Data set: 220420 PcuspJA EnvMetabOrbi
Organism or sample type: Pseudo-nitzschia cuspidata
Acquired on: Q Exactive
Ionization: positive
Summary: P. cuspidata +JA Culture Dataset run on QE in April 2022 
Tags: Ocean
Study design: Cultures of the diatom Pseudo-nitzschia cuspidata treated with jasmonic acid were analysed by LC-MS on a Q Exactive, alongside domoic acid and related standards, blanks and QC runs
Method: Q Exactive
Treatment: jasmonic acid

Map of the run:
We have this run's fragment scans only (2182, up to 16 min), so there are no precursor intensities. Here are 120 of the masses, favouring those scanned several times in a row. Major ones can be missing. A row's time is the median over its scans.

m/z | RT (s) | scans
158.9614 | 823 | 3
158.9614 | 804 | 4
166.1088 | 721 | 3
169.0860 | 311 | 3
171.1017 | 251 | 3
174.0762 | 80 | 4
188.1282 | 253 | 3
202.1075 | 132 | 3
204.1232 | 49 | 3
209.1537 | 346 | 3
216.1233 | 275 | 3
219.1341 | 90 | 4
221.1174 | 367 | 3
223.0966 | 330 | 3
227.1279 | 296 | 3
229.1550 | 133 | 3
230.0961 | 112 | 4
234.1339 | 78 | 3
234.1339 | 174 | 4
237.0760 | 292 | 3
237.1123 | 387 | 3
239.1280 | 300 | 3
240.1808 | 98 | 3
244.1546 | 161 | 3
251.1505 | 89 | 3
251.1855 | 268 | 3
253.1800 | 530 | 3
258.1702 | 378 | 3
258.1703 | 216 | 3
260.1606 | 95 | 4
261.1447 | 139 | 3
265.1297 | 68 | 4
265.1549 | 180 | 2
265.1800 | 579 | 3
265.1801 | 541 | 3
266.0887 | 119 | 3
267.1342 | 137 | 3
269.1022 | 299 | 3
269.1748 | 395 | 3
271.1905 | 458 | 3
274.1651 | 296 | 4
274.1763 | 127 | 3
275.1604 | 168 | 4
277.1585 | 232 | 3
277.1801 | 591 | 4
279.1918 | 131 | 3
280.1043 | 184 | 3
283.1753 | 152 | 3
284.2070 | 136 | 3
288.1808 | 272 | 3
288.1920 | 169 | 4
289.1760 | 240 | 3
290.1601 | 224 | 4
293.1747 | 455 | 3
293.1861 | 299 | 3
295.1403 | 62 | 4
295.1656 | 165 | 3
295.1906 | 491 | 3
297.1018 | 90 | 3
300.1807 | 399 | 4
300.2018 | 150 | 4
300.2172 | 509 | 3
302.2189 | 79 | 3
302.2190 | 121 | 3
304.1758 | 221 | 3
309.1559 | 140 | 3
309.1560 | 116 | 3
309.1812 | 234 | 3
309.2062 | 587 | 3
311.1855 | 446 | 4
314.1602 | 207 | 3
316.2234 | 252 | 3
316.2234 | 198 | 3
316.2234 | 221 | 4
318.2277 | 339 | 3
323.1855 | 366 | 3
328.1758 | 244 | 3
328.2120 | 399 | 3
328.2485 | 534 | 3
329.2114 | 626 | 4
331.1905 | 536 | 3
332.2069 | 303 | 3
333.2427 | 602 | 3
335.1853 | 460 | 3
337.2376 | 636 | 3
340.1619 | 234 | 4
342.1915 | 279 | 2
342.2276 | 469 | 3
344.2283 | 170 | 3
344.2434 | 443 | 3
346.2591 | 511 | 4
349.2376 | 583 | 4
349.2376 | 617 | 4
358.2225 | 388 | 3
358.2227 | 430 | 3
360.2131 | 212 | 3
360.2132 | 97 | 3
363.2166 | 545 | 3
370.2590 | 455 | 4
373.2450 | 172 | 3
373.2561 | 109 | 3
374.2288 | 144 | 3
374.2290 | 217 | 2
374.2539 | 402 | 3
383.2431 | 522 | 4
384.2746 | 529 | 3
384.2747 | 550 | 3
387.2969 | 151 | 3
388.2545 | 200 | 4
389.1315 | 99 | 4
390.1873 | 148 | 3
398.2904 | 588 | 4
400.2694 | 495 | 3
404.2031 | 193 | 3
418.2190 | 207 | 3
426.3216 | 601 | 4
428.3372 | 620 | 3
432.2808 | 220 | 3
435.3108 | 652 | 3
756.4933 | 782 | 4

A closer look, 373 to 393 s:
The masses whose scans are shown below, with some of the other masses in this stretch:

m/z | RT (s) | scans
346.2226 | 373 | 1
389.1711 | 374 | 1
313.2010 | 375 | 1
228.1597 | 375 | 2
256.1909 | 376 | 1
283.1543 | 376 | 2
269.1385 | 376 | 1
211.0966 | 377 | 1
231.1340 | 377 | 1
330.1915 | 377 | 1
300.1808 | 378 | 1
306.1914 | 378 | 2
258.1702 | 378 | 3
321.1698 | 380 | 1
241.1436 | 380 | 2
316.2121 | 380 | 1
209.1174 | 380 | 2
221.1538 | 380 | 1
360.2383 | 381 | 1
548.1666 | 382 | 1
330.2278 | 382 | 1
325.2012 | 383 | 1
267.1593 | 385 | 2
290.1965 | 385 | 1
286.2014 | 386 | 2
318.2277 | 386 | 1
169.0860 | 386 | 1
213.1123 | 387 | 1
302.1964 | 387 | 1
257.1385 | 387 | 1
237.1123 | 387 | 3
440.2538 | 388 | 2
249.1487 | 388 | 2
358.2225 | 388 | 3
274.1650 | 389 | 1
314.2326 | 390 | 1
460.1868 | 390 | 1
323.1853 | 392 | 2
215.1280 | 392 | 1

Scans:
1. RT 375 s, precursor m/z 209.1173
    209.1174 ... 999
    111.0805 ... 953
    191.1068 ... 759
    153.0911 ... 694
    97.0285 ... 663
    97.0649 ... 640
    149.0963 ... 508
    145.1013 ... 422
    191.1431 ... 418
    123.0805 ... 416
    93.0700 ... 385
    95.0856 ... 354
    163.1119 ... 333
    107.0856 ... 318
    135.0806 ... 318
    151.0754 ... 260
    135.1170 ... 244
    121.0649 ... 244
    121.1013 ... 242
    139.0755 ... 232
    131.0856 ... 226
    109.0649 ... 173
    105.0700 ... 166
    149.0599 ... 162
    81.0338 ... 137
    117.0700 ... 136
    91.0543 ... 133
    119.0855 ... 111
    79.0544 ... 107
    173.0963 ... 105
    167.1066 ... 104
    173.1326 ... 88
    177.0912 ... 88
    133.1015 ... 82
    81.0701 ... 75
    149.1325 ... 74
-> Ion formula C12H17O3+; adduct and structure open. Estimated probability 1.00.
Annotated peaks: m/z 209.1174 C12H17O3+ precursor | m/z 191.1068 C12H15O2+ loss of H2O | m/z 177.0912 C11H13O2+ loss of CH4O | m/z 173.0963 C12H13O+ loss of 2 H2O | m/z 167.1066 C10H15O2+ loss of C2H2O | m/z 163.1119 C11H15O+ loss of CH2O2 | m/z 153.0911 C9H13O2+ loss of C3H4O | m/z 151.0754 C9H11O2+ loss of C3H6O | m/z 149.0963 C10H13O+ loss of C2H4O2 | m/z 149.0599 C9H9O2+ loss of C3H8O | m/z 145.1013 C11H13+ loss of CH2O2 + H2O | m/z 139.0755 C8H11O2+ loss of C4H6O | m/z 135.1170 C10H15+ loss of C2H2O3 | m/z 135.0806 C9H11O+ loss of C3H6O2 | m/z 131.0856 C10H11+ loss of C2H6O3 | m/z 121.0649 C8H9O+ loss of C4H8O2 | m/z 119.0855 C9H11+ loss of C3H6O3 | m/z 117.0700 C9H9+ loss of C3H8O3 | m/z 111.0805 C7H11O+ loss of C5H6O2 | m/z 109.0649 C7H9O+ | m/z 107.0856 C8H11+ | m/z 105.0700 C8H9+ | m/z 97.0649 C6H9O+ | m/z 97.0285 C5H5O2+ | m/z 95.0856 C7H11+ | m/z 93.0700 C7H9+ | m/z 91.0543 C7H7+ | m/z 81.0701 C6H9+ | m/z 81.0338 C5H5O+ | m/z 79.0544 C6H7+

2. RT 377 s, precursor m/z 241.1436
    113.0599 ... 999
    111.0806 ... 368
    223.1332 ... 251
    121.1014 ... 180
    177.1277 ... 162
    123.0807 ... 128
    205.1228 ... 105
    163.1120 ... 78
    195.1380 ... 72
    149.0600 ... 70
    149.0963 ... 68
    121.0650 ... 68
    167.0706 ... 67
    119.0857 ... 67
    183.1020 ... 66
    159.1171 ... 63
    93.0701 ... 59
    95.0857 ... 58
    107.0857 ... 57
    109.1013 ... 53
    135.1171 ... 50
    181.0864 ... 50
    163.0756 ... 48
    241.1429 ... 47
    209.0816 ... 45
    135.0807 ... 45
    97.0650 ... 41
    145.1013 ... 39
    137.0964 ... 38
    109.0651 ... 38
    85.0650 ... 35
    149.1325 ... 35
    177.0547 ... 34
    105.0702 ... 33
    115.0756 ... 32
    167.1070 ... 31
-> Ion formula C13H21O4+; adduct and structure open. Estimated probability 0.98.
Annotated peaks: m/z 241.1429 C13H21O4+ precursor | m/z 223.1332 C13H19O3+ loss of H2O | m/z 205.1228 C13H17O2+ loss of 2 H2O | m/z 195.1380 C12H19O2+ loss of CH2O2 | m/z 183.1020 C10H15O3+ loss of C3H6O | m/z 181.0864 C10H13O3+ loss of C3H8O | m/z 177.1277 C12H17O+ loss of CH2O2 + H2O | m/z 167.0706 C9H11O3+ loss of C4H10O | m/z 163.1120 C11H15O+ loss of C2H6O3 | m/z 163.0756 C10H11O2+ | m/z 159.1171 C12H15+ | m/z 149.0963 C10H13O+ loss of C3H8O3 | m/z 135.1171 C10H15+ | m/z 135.0807 C9H11O+ | m/z 121.0650 C8H9O+ | m/z 119.0857 C9H11+ | m/z 113.0599 C6H9O2+ | m/z 111.0806 C7H11O+ | m/z 109.1013 C8H13+ | m/z 107.0857 C8H11+ | m/z 97.0650 C6H9O+ | m/z 95.0857 C7H11+ | m/z 93.0701 C7H9+

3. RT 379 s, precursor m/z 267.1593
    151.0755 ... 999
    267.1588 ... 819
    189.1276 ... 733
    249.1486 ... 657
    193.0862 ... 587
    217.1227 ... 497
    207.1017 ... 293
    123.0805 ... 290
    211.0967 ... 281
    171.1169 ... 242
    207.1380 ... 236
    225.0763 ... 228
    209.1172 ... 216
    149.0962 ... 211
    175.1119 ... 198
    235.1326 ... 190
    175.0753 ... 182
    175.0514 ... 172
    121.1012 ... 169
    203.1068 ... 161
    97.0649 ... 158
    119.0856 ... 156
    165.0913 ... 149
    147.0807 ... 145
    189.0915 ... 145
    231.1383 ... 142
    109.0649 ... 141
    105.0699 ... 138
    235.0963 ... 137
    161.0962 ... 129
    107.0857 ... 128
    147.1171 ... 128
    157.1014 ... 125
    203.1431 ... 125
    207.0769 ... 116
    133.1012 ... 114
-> Ion formula C15H23O4+; adduct and structure open. Estimated probability 1.00.
Annotated peaks: m/z 267.1588 C15H23O4+ precursor | m/z 249.1486 C15H21O3+ loss of H2O | m/z 235.1326 C14H19O3+ loss of CH4O | m/z 231.1383 C15H19O2+ loss of 2 H2O | m/z 217.1227 C14H17O2+ | m/z 211.0967 C11H15O4+ loss of C4H8 | m/z 209.1172 C12H17O3+ loss of C3H6O | m/z 207.1380 C13H19O2+ loss of C2H4O2 | m/z 207.1017 C12H15O3+ loss of C3H8O | m/z 203.1431 C14H19O+ loss of CH2O2 + H2O | m/z 203.1068 C13H15O2+ | m/z 193.0862 C11H13O3+ loss of C4H10O | m/z 189.1276 C13H17O+ loss of C2H6O3 | m/z 189.0915 C12H13O2+ | m/z 175.1119 C12H15O+ loss of C3H8O3 | m/z 171.1169 C13H15+ | m/z 165.0913 C10H13O2+ | m/z 161.0962 C11H13O+ | m/z 157.1014 C12H13+ | m/z 151.0755 C9H11O2+ | m/z 149.0962 C10H13O+ | m/z 147.1171 C11H15+ | m/z 147.0807 C10H11O+ | m/z 119.0856 C9H11+ | m/z 109.0649 C7H9O+ | m/z 107.0857 C8H11+ | m/z 105.0699 C8H9+ | m/z 97.0649 C6H9O+

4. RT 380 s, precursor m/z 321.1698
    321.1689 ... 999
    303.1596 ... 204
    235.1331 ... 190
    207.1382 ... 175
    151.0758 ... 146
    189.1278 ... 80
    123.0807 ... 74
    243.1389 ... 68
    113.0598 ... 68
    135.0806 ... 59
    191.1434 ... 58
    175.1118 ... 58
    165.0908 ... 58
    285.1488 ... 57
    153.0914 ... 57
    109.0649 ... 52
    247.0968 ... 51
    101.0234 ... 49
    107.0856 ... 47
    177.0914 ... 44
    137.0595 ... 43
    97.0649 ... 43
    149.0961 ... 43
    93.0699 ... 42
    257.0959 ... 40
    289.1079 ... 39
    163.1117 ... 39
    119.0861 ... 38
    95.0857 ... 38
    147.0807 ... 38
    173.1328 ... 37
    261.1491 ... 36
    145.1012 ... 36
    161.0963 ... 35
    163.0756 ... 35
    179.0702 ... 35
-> Ion formula C18H25O5+; adduct and structure open. Estimated probability 0.98.
Annotated peaks: m/z 321.1689 C18H25O5+ precursor | m/z 303.1596 C18H23O4+ loss of H2O | m/z 285.1488 C18H21O3+ loss of 2 H2O | m/z 261.1491 C16H21O3+ loss of C2H4O2 | m/z 247.0968 C14H15O4+ loss of C4H10O | m/z 243.1389 C16H19O2+ loss of C2H6O3 | m/z 235.1331 C14H19O3+ loss of C4H6O2 | m/z 207.1382 C13H19O2+ | m/z 191.1434 C13H19O+ | m/z 189.1278 C13H17O+ | m/z 179.0702 C10H11O3+ | m/z 177.0914 C11H13O2+ | m/z 175.1118 C12H15O+ | m/z 173.1328 C13H17+ | m/z 165.0908 C10H13O2+ | m/z 163.1117 C11H15O+ | m/z 163.0756 C10H11O2+ | m/z 161.0963 C11H13O+ | m/z 153.0914 C9H13O2+ | m/z 151.0758 C9H11O2+ | m/z 149.0961 C10H13O+ | m/z 147.0807 C10H11O+ | m/z 145.1012 C11H13+ | m/z 137.0595 C8H9O2+ | m/z 135.0806 C9H11O+ | m/z 119.0861 C9H11+ | m/z 113.0598 C6H9O2+ | m/z 109.0649 C7H9O+ | m/z 107.0856 C8H11+ | m/z 101.0234 C4H5O3+ | m/z 97.0649 C6H9O+ | m/z 95.0857 C7H11+ | m/z 93.0699 C7H9+

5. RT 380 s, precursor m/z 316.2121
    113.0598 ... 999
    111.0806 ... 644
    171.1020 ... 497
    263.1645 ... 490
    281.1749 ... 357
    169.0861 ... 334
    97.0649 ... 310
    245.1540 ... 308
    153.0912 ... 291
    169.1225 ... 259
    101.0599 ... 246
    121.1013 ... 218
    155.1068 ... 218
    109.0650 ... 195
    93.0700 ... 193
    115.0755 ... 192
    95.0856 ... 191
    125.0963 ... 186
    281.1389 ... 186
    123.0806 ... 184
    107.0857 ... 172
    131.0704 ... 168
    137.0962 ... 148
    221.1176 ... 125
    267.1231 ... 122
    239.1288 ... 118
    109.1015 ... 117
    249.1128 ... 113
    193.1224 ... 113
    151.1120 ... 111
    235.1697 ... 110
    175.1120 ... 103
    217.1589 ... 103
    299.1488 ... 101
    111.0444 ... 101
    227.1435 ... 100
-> Ion formula C16H30NO5+; adduct and structure open. Estimated probability 1.00.
Annotated peaks: m/z 281.1749 C16H25O4+ loss of H2O + NH3 | m/z 263.1645 C16H23O3+ loss of 2 H2O + NH3 | m/z 245.1540 C16H21O2+ | m/z 239.1288 C13H19O4+ | m/z 235.1697 C15H23O2+ | m/z 227.1435 C16H19O+ | m/z 221.1176 C13H17O3+ | m/z 217.1589 C15H21O+ | m/z 171.1020 C9H15O3+ | m/z 169.1225 C10H17O2+ | m/z 169.0861 C9H13O3+ | m/z 155.1068 C9H15O2+ | m/z 153.0912 C9H13O2+ | m/z 151.1120 C10H15O+ | m/z 131.0704 C6H11O3+ | m/z 125.0963 C8H13O+ | m/z 115.0755 C6H11O2+ | m/z 113.0598 C6H9O2+ | m/z 111.0806 C7H11O+ | m/z 111.0444 C6H7O2+ | m/z 109.1015 C8H13+ | m/z 109.0650 C7H9O+ | m/z 107.0857 C8H11+ | m/z 101.0599 C5H9O2+ | m/z 97.0649 C6H9O+ | m/z 95.0856 C7H11+ | m/z 93.0700 C7H9+

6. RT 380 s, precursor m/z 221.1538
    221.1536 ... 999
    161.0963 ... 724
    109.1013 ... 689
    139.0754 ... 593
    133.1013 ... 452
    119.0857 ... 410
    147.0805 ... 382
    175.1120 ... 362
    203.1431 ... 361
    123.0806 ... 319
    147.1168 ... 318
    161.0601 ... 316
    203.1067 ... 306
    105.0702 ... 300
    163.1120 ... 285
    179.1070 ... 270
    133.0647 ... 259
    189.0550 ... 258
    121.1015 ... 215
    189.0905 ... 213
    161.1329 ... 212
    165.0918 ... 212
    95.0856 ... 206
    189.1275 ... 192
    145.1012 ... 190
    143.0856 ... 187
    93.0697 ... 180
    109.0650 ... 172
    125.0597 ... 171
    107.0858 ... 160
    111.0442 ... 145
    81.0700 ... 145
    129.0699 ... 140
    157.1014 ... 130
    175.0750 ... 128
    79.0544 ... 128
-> Ion formula C14H21O2+; adduct and structure open. Estimated probability 1.00.
Annotated peaks: m/z 221.1536 C14H21O2+ precursor | m/z 203.1431 C14H19O+ loss of H2O | m/z 189.1275 C13H17O+ loss of CH4O | m/z 179.1070 C11H15O2+ loss of C3H6 | m/z 175.1120 C12H15O+ loss of C2H6O | m/z 165.0918 C10H13O2+ loss of C4H8 | m/z 163.1120 C11H15O+ loss of C3H6O | m/z 161.1329 C12H17+ loss of C2H4O2 | m/z 161.0963 C11H13O+ loss of C3H8O | m/z 157.1014 C12H13+ | m/z 147.1168 C11H15+ loss of C3H6O2 | m/z 147.0805 C10H11O+ loss of C4H10O | m/z 145.1012 C11H13+ loss of C3H8O2 | m/z 143.0856 C11H11+ | m/z 139.0754 C8H11O2+ loss of C6H10 | m/z 133.0647 C9H9O+ loss of C5H12O | m/z 125.0597 C7H9O2+ loss of C7H12 | m/z 119.0857 C9H11+ | m/z 111.0442 C6H7O2+ | m/z 109.1013 C8H13+ | m/z 109.0650 C7H9O+ | m/z 107.0858 C8H11+ | m/z 105.0702 C8H9+ | m/z 95.0856 C7H11+ | m/z 93.0697 C7H9+ | m/z 81.0700 C6H9+ | m/z 79.0544 C6H7+

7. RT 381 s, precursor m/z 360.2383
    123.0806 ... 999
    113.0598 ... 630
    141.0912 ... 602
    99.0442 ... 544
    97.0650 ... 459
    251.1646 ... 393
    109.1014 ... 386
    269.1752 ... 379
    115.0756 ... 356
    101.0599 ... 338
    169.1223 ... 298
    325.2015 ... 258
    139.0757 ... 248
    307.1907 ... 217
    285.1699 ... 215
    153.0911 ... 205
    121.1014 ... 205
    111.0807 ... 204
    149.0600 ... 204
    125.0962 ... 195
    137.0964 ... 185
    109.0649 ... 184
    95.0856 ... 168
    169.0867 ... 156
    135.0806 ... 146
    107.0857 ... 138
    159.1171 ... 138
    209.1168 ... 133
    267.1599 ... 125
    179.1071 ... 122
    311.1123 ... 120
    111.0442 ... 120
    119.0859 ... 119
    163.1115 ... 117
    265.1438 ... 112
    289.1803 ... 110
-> Ion formula C18H34NO6+; adduct and structure open. Estimated probability 0.99.
Annotated peaks: m/z 325.2015 C18H29O5+ loss of H2O + NH3 | m/z 307.1907 C18H27O4+ loss of 2 H2O + NH3 | m/z 289.1803 C18H25O3+ | m/z 285.1699 C15H25O5+ loss of C3H9NO | m/z 269.1752 C15H25O4+ loss of C3H9NO2 | m/z 267.1599 C15H23O4+ | m/z 265.1438 C15H21O4+ | m/z 251.1646 C15H23O3+ | m/z 179.1071 C11H15O2+ | m/z 169.1223 C10H17O2+ | m/z 169.0867 C9H13O3+ | m/z 163.1115 C11H15O+ | m/z 159.1171 C12H15+ | m/z 153.0911 C9H13O2+ | m/z 149.0600 C9H9O2+ | m/z 141.0912 C8H13O2+ | m/z 139.0757 C8H11O2+ | m/z 135.0806 C9H11O+ | m/z 125.0962 C8H13O+ | m/z 119.0859 C9H11+ | m/z 115.0756 C6H11O2+ | m/z 113.0598 C6H9O2+ | m/z 111.0807 C7H11O+ | m/z 111.0442 C6H7O2+ | m/z 109.1014 C8H13+ | m/z 109.0649 C7H9O+ | m/z 107.0857 C8H11+ | m/z 101.0599 C5H9O2+ | m/z 99.0442 C5H7O2+ | m/z 97.0650 C6H9O+ | m/z 95.0856 C7H11+

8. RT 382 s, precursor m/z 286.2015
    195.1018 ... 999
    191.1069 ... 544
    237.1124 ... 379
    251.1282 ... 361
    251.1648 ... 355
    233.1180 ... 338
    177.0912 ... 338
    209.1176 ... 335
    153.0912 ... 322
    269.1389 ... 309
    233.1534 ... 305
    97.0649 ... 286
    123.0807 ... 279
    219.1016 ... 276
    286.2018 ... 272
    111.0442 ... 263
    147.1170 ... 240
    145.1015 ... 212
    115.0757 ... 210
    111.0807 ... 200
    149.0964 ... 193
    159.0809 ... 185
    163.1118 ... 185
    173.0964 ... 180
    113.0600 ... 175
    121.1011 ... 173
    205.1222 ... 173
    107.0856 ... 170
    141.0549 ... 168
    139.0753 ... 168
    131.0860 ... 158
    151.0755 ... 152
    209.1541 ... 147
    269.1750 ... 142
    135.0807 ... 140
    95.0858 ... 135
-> Ion C15H28NO4+, likely [M+NH4]+ of C15H24O4; structure open. Estimated probability 0.83.
Annotated peaks: m/z 286.2018 C15H28NO4+ precursor | m/z 269.1750 C15H25O4+ loss of NH3 | m/z 251.1648 C15H23O3+ loss of H2O + NH3 | m/z 233.1534 C15H21O2+ loss of 2 H2O + NH3 | m/z 209.1541 C13H21O2+ loss of C2H7NO2 | m/z 209.1176 C12H17O3+ | m/z 205.1222 C13H17O2+ | m/z 191.1069 C12H15O2+ | m/z 173.0964 C12H13O+ | m/z 153.0912 C9H13O2+ | m/z 151.0755 C9H11O2+ | m/z 149.0964 C10H13O+ | m/z 147.1170 C11H15+ | m/z 145.1015 C11H13+ | m/z 141.0549 C7H9O3+ | m/z 139.0753 C8H11O2+ | m/z 135.0807 C9H11O+ | m/z 131.0860 C10H11+ | m/z 115.0757 C6H11O2+ | m/z 113.0600 C6H9O2+ | m/z 111.0807 C7H11O+ | m/z 111.0442 C6H7O2+ | m/z 107.0856 C8H11+ | m/z 97.0649 C6H9O+ | m/z 95.0858 C7H11+

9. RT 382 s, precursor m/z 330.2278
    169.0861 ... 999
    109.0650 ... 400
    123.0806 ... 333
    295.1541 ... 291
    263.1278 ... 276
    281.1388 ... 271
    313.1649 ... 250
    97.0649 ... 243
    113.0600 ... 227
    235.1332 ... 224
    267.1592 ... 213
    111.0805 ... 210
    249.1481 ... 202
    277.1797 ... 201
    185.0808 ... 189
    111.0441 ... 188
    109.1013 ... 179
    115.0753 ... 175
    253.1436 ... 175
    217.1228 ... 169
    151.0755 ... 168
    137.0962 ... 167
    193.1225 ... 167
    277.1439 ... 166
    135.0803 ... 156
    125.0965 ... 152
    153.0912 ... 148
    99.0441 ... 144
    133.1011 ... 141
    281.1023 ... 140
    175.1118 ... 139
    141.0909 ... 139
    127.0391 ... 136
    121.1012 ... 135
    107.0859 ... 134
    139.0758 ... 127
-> Ion C17H32NO5+, likely [M+NH4]+ of C17H28O5; structure open. Estimated probability 0.94.
Annotated peaks: m/z 277.1797 C17H25O3+ loss of 2 H2O + NH3 | m/z 267.1592 C15H23O4+ | m/z 253.1436 C14H21O4+ | m/z 249.1481 C15H21O3+ | m/z 235.1332 C14H19O3+ | m/z 217.1228 C14H17O2+ | m/z 185.0808 C9H13O4+ | m/z 175.1118 C12H15O+ | m/z 169.0861 C9H13O3+ | m/z 153.0912 C9H13O2+ | m/z 151.0755 C9H11O2+ | m/z 141.0909 C8H13O2+ | m/z 139.0758 C8H11O2+ | m/z 135.0803 C9H11O+ | m/z 127.0391 C6H7O3+ | m/z 125.0965 C8H13O+ | m/z 115.0753 C6H11O2+ | m/z 113.0600 C6H9O2+ | m/z 111.0805 C7H11O+ | m/z 111.0441 C6H7O2+ | m/z 109.1013 C8H13+ | m/z 109.0650 C7H9O+ | m/z 107.0859 C8H11+ | m/z 99.0441 C5H7O2+ | m/z 97.0649 C6H9O+

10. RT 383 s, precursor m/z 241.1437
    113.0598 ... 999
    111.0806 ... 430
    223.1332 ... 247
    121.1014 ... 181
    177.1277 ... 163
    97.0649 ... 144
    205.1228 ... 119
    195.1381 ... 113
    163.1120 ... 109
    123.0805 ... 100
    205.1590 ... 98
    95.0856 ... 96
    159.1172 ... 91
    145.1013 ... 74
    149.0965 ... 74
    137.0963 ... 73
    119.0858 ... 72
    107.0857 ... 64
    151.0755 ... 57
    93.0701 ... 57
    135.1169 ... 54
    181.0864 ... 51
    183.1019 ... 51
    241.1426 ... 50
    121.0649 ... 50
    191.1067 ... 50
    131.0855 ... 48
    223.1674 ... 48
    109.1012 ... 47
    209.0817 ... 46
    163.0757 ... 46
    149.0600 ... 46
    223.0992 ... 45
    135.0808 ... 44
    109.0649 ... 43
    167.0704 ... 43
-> Ion formula C13H21O4+; adduct and structure open. Estimated probability 0.98.
Annotated peaks: m/z 241.1426 C13H21O4+ precursor | m/z 223.1332 C13H19O3+ loss of H2O | m/z 205.1228 C13H17O2+ loss of 2 H2O | m/z 195.1381 C12H19O2+ loss of CH2O2 | m/z 191.1067 C12H15O2+ | m/z 183.1019 C10H15O3+ loss of C3H6O | m/z 181.0864 C10H13O3+ loss of C3H8O | m/z 177.1277 C12H17O+ loss of CH2O2 + H2O | m/z 167.0704 C9H11O3+ loss of C4H10O | m/z 163.1120 C11H15O+ loss of C2H6O3 | m/z 163.0757 C10H11O2+ | m/z 159.1172 C12H15+ | m/z 151.0755 C9H11O2+ loss of C4H10O2 | m/z 149.0965 C10H13O+ loss of C3H8O3 | m/z 145.1013 C11H13+ | m/z 135.1169 C10H15+ | m/z 135.0808 C9H11O+ | m/z 131.0855 C10H11+ | m/z 121.0649 C8H9O+ | m/z 119.0858 C9H11+ | m/z 113.0598 C6H9O2+ | m/z 111.0806 C7H11O+ | m/z 109.1012 C8H13+ | m/z 109.0649 C7H9O+ | m/z 107.0857 C8H11+ | m/z 97.0649 C6H9O+ | m/z 95.0856 C7H11+ | m/z 93.0701 C7H9+

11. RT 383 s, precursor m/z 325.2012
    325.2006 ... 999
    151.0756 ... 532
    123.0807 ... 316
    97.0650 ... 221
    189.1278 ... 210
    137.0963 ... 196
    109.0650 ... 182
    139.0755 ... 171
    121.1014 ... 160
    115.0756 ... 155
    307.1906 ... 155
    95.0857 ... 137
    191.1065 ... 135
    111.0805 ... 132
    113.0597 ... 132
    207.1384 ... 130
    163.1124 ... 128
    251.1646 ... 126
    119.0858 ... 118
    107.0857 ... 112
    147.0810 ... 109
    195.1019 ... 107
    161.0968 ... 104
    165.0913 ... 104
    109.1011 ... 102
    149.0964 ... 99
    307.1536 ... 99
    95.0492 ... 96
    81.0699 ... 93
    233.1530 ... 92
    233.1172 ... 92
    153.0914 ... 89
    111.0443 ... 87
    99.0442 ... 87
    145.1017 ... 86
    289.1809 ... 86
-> Ion formula C18H29O5+; adduct and structure open. Estimated probability 0.95.
Annotated peaks: m/z 325.2006 C18H29O5+ precursor | m/z 307.1906 C18H27O4+ loss of H2O | m/z 289.1809 C18H25O3+ loss of 2 H2O | m/z 251.1646 C15H23O3+ loss of C3H6O2 | m/z 233.1530 C15H21O2+ loss of C3H8O3 | m/z 207.1384 C13H19O2+ | m/z 195.1019 C11H15O3+ | m/z 191.1065 C12H15O2+ | m/z 189.1278 C13H17O+ | m/z 165.0913 C10H13O2+ | m/z 163.1124 C11H15O+ | m/z 161.0968 C11H13O+ | m/z 153.0914 C9H13O2+ | m/z 151.0756 C9H11O2+ | m/z 149.0964 C10H13O+ | m/z 147.0810 C10H11O+ | m/z 145.1017 C11H13+ | m/z 139.0755 C8H11O2+ | m/z 119.0858 C9H11+ | m/z 115.0756 C6H11O2+ | m/z 113.0597 C6H9O2+ | m/z 111.0805 C7H11O+ | m/z 111.0443 C6H7O2+ | m/z 109.1011 C8H13+ | m/z 109.0650 C7H9O+ | m/z 107.0857 C8H11+ | m/z 99.0442 C5H7O2+ | m/z 97.0650 C6H9O+ | m/z 95.0857 C7H11+ | m/z 95.0492 C6H7O+ | m/z 81.0699 C6H9+

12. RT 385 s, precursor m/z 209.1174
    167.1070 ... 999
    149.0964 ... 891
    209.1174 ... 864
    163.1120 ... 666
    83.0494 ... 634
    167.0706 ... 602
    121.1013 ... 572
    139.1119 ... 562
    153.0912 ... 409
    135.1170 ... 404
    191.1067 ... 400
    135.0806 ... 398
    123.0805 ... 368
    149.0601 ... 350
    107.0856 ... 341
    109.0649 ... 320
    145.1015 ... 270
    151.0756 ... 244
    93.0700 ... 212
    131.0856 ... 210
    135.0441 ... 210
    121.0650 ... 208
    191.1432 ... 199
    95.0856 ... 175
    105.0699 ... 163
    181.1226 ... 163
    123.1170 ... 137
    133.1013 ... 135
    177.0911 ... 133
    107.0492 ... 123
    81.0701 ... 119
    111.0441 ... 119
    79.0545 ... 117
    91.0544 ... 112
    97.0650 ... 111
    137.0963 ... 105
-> Ion formula C12H17O3+; adduct and structure open. Estimated probability 1.00.
Annotated peaks: m/z 209.1174 C12H17O3+ precursor | m/z 191.1067 C12H15O2+ loss of H2O | m/z 181.1226 C11H17O2+ loss of CO | m/z 177.0911 C11H13O2+ loss of CH4O | m/z 167.1070 C10H15O2+ loss of C2H2O | m/z 167.0706 C9H11O3+ loss of C3H6 | m/z 163.1120 C11H15O+ loss of CH2O2 | m/z 153.0912 C9H13O2+ loss of C3H4O | m/z 151.0756 C9H11O2+ loss of C3H6O | m/z 149.0964 C10H13O+ loss of C2H4O2 | m/z 149.0601 C9H9O2+ loss of C3H8O | m/z 145.1015 C11H13+ loss of CH2O2 + H2O | m/z 139.1119 C9H15O+ loss of C3H2O2 | m/z 135.1170 C10H15+ loss of C2H2O3 | m/z 135.0806 C9H11O+ loss of C3H6O2 | m/z 135.0441 C8H7O2+ loss of C4H10O | m/z 131.0856 C10H11+ loss of C2H6O3 | m/z 123.1170 C9H15+ loss of C3H2O3 | m/z 121.0650 C8H9O+ loss of C4H8O2 | m/z 111.0441 C6H7O2+ loss of C6H10O | m/z 109.0649 C7H9O+ | m/z 107.0856 C8H11+ | m/z 107.0492 C7H7O+ | m/z 105.0699 C8H9+ | m/z 97.0650 C6H9O+ | m/z 95.0856 C7H11+ | m/z 93.0700 C7H9+ | m/z 91.0544 C7H7+ | m/z 83.0494 C5H7O+ | m/z 81.0701 C6H9+ | m/z 79.0545 C6H7+

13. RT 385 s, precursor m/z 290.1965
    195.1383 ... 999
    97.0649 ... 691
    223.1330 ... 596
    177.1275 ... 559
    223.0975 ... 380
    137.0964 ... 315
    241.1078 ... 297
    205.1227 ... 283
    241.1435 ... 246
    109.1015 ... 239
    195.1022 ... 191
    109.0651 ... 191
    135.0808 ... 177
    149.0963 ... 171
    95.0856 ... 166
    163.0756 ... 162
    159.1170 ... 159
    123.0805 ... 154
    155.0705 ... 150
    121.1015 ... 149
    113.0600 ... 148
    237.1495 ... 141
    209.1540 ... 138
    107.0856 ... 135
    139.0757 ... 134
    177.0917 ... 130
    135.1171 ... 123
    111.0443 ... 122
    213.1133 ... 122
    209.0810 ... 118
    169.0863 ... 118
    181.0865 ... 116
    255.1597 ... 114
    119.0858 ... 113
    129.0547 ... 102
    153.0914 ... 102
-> Ion formula probably C14H28NO5+. Estimated probability 0.81.
Annotated peaks: m/z 255.1597 C14H23O4+ loss of H2O + NH3 | m/z 241.1435 C13H21O4+ | m/z 237.1495 C14H21O3+ loss of 2 H2O + NH3 | m/z 223.1330 C13H19O3+ | m/z 213.1133 C11H17O4+ | m/z 209.1540 C13H21O2+ | m/z 205.1227 C13H17O2+ | m/z 195.1383 C12H19O2+ | m/z 195.1022 C11H15O3+ | m/z 177.1275 C12H17O+ | m/z 177.0917 C11H13O2+ | m/z 159.1170 C12H15+ | m/z 155.0705 C8H11O3+ | m/z 153.0914 C9H13O2+ | m/z 149.0963 C10H13O+ | m/z 139.0757 C8H11O2+ | m/z 135.1171 C10H15+ | m/z 135.0808 C9H11O+ | m/z 129.0547 C6H9O3+ | m/z 119.0858 C9H11+ | m/z 113.0600 C6H9O2+ | m/z 111.0443 C6H7O2+ | m/z 109.1015 C8H13+ | m/z 109.0651 C7H9O+ | m/z 107.0856 C8H11+ | m/z 97.0649 C6H9O+ | m/z 95.0856 C7H11+

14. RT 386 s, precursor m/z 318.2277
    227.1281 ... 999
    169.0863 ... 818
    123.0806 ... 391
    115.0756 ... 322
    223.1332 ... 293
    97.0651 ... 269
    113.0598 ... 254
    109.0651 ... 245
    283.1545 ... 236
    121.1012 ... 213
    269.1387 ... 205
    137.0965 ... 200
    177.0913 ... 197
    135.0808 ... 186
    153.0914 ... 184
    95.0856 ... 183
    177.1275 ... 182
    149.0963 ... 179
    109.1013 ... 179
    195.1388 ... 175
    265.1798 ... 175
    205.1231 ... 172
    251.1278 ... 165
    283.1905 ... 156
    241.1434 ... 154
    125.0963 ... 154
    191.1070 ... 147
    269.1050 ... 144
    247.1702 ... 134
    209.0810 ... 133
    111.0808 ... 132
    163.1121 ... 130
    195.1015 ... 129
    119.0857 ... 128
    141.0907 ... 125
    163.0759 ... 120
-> Ion C16H32NO5+, likely [M+NH4]+ of C16H28O5; structure open. A better scan would help confirm this. Estimated probability 0.90.
Annotated peaks: m/z 283.1905 C16H27O4+ loss of H2O + NH3 | m/z 265.1798 C16H25O3+ loss of 2 H2O + NH3 | m/z 247.1702 C16H23O2+ | m/z 241.1434 C13H21O4+ | m/z 223.1332 C13H19O3+ | m/z 205.1231 C13H17O2+ | m/z 169.0863 C9H13O3+ | m/z 163.1121 C11H15O+ | m/z 163.0759 C10H11O2+ | m/z 153.0914 C9H13O2+ | m/z 149.0963 C10H13O+ | m/z 141.0907 C8H13O2+ | m/z 135.0808 C9H11O+ | m/z 125.0963 C8H13O+ | m/z 119.0857 C9H11+ | m/z 115.0756 C6H11O2+ | m/z 113.0598 C6H9O2+ | m/z 111.0808 C7H11O+ | m/z 109.1013 C8H13+ | m/z 109.0651 C7H9O+ | m/z 97.0651 C6H9O+ | m/z 95.0856 C7H11+

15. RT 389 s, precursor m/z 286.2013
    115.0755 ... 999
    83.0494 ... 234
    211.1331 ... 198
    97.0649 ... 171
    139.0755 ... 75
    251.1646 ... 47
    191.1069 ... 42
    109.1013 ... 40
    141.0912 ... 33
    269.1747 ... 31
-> Ion C15H28NO4+, likely [M+NH4]+ of C15H24O4; structure open. Estimated probability 0.98.
Annotated peaks: m/z 251.1646 C15H23O3+ loss of H2O + NH3 | m/z 211.1331 C12H19O3+ loss of C3H9NO | m/z 191.1069 C12H15O2+ | m/z 139.0755 C8H11O2+ | m/z 115.0755 C6H11O2+ | m/z 109.1013 C8H13+ | m/z 97.0649 C6H9O+ | m/z 83.0494 C5H7O+

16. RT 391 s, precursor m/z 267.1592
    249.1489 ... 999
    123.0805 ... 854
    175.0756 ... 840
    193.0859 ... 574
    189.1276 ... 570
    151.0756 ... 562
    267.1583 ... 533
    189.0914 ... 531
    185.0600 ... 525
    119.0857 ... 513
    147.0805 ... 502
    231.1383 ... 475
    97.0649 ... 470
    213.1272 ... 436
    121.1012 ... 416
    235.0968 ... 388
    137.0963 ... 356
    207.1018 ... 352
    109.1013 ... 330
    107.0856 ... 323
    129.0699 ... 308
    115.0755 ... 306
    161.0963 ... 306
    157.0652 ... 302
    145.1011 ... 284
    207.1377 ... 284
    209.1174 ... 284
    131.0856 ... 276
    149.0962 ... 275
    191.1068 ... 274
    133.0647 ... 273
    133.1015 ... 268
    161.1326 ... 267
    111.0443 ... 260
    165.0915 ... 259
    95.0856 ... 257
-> Ion formula C15H23O4+; adduct and structure open. Estimated probability 1.00.
Annotated peaks: m/z 267.1583 C15H23O4+ precursor | m/z 249.1489 C15H21O3+ loss of H2O | m/z 231.1383 C15H19O2+ loss of 2 H2O | m/z 213.1272 C15H17O+ loss of 3 H2O | m/z 209.1174 C12H17O3+ loss of C3H6O | m/z 207.1377 C13H19O2+ loss of C2H4O2 | m/z 207.1018 C12H15O3+ loss of C3H8O | m/z 193.0859 C11H13O3+ loss of C4H10O | m/z 191.1068 C12H15O2+ loss of C3H8O2 | m/z 189.1276 C13H17O+ loss of C2H6O3 | m/z 189.0914 C12H13O2+ | m/z 165.0915 C10H13O2+ | m/z 161.1326 C12H17+ | m/z 161.0963 C11H13O+ | m/z 151.0756 C9H11O2+ | m/z 149.0962 C10H13O+ | m/z 147.0805 C10H11O+ | m/z 145.1011 C11H13+ | m/z 133.0647 C9H9O+ | m/z 131.0856 C10H11+ | m/z 129.0699 C10H9+ | m/z 119.0857 C9H11+ | m/z 115.0755 C6H11O2+ | m/z 111.0443 C6H7O2+ | m/z 109.1013 C8H13+ | m/z 107.0856 C8H11+ | m/z 97.0649 C6H9O+ | m/z 95.0856 C7H11+

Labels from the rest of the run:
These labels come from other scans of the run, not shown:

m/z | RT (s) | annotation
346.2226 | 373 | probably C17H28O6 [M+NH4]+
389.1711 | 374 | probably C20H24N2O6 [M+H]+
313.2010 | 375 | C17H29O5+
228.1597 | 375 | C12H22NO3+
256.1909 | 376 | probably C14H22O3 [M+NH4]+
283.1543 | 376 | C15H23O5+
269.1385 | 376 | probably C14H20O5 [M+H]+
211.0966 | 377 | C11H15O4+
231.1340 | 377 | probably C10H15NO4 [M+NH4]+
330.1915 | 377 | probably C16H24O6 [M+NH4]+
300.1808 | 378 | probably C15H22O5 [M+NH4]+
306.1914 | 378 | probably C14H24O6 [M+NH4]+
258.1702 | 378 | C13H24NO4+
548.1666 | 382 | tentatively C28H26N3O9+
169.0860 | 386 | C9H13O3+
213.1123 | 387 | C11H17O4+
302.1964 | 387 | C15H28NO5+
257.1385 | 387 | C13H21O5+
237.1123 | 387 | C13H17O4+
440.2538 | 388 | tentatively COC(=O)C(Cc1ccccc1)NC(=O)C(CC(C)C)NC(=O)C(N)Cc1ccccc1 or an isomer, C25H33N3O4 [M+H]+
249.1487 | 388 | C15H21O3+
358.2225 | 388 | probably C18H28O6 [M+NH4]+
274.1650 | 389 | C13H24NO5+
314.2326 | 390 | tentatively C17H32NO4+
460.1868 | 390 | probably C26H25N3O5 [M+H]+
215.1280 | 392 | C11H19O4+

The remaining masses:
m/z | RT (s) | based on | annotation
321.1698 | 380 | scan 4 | C18H25O5+
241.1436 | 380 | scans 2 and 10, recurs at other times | C13H21O4+ (perhaps background, or a peak's tail)
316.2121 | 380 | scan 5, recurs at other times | C16H30NO5+ (perhaps background, or a peak's tail)
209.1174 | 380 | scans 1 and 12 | C12H17O3+
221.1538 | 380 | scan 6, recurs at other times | C14H21O2+ (perhaps background, or a peak's tail)
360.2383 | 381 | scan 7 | C18H34NO6+
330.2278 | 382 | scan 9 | probably C17H28O5 [M+NH4]+
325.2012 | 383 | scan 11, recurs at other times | C18H29O5+ (perhaps background, or a peak's tail)
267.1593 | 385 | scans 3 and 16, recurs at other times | C15H23O4+ (perhaps background, or a peak's tail)
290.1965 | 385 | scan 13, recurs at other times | tentatively C14H28NO5+ (perhaps background, or a peak's tail)
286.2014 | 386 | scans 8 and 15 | probably C15H24O4 [M+NH4]+
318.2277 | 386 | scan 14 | probably C16H28O5 [M+NH4]+
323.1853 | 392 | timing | probably [M+H-H2O]+ of the molecule that gives 358.2225 (C18H28O6)

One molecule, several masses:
- At 388 s, 2 masses probably come from one molecule, C18H28O6: 358.2225 [M+NH4]+ and 323.1853 [M+H-H2O]+.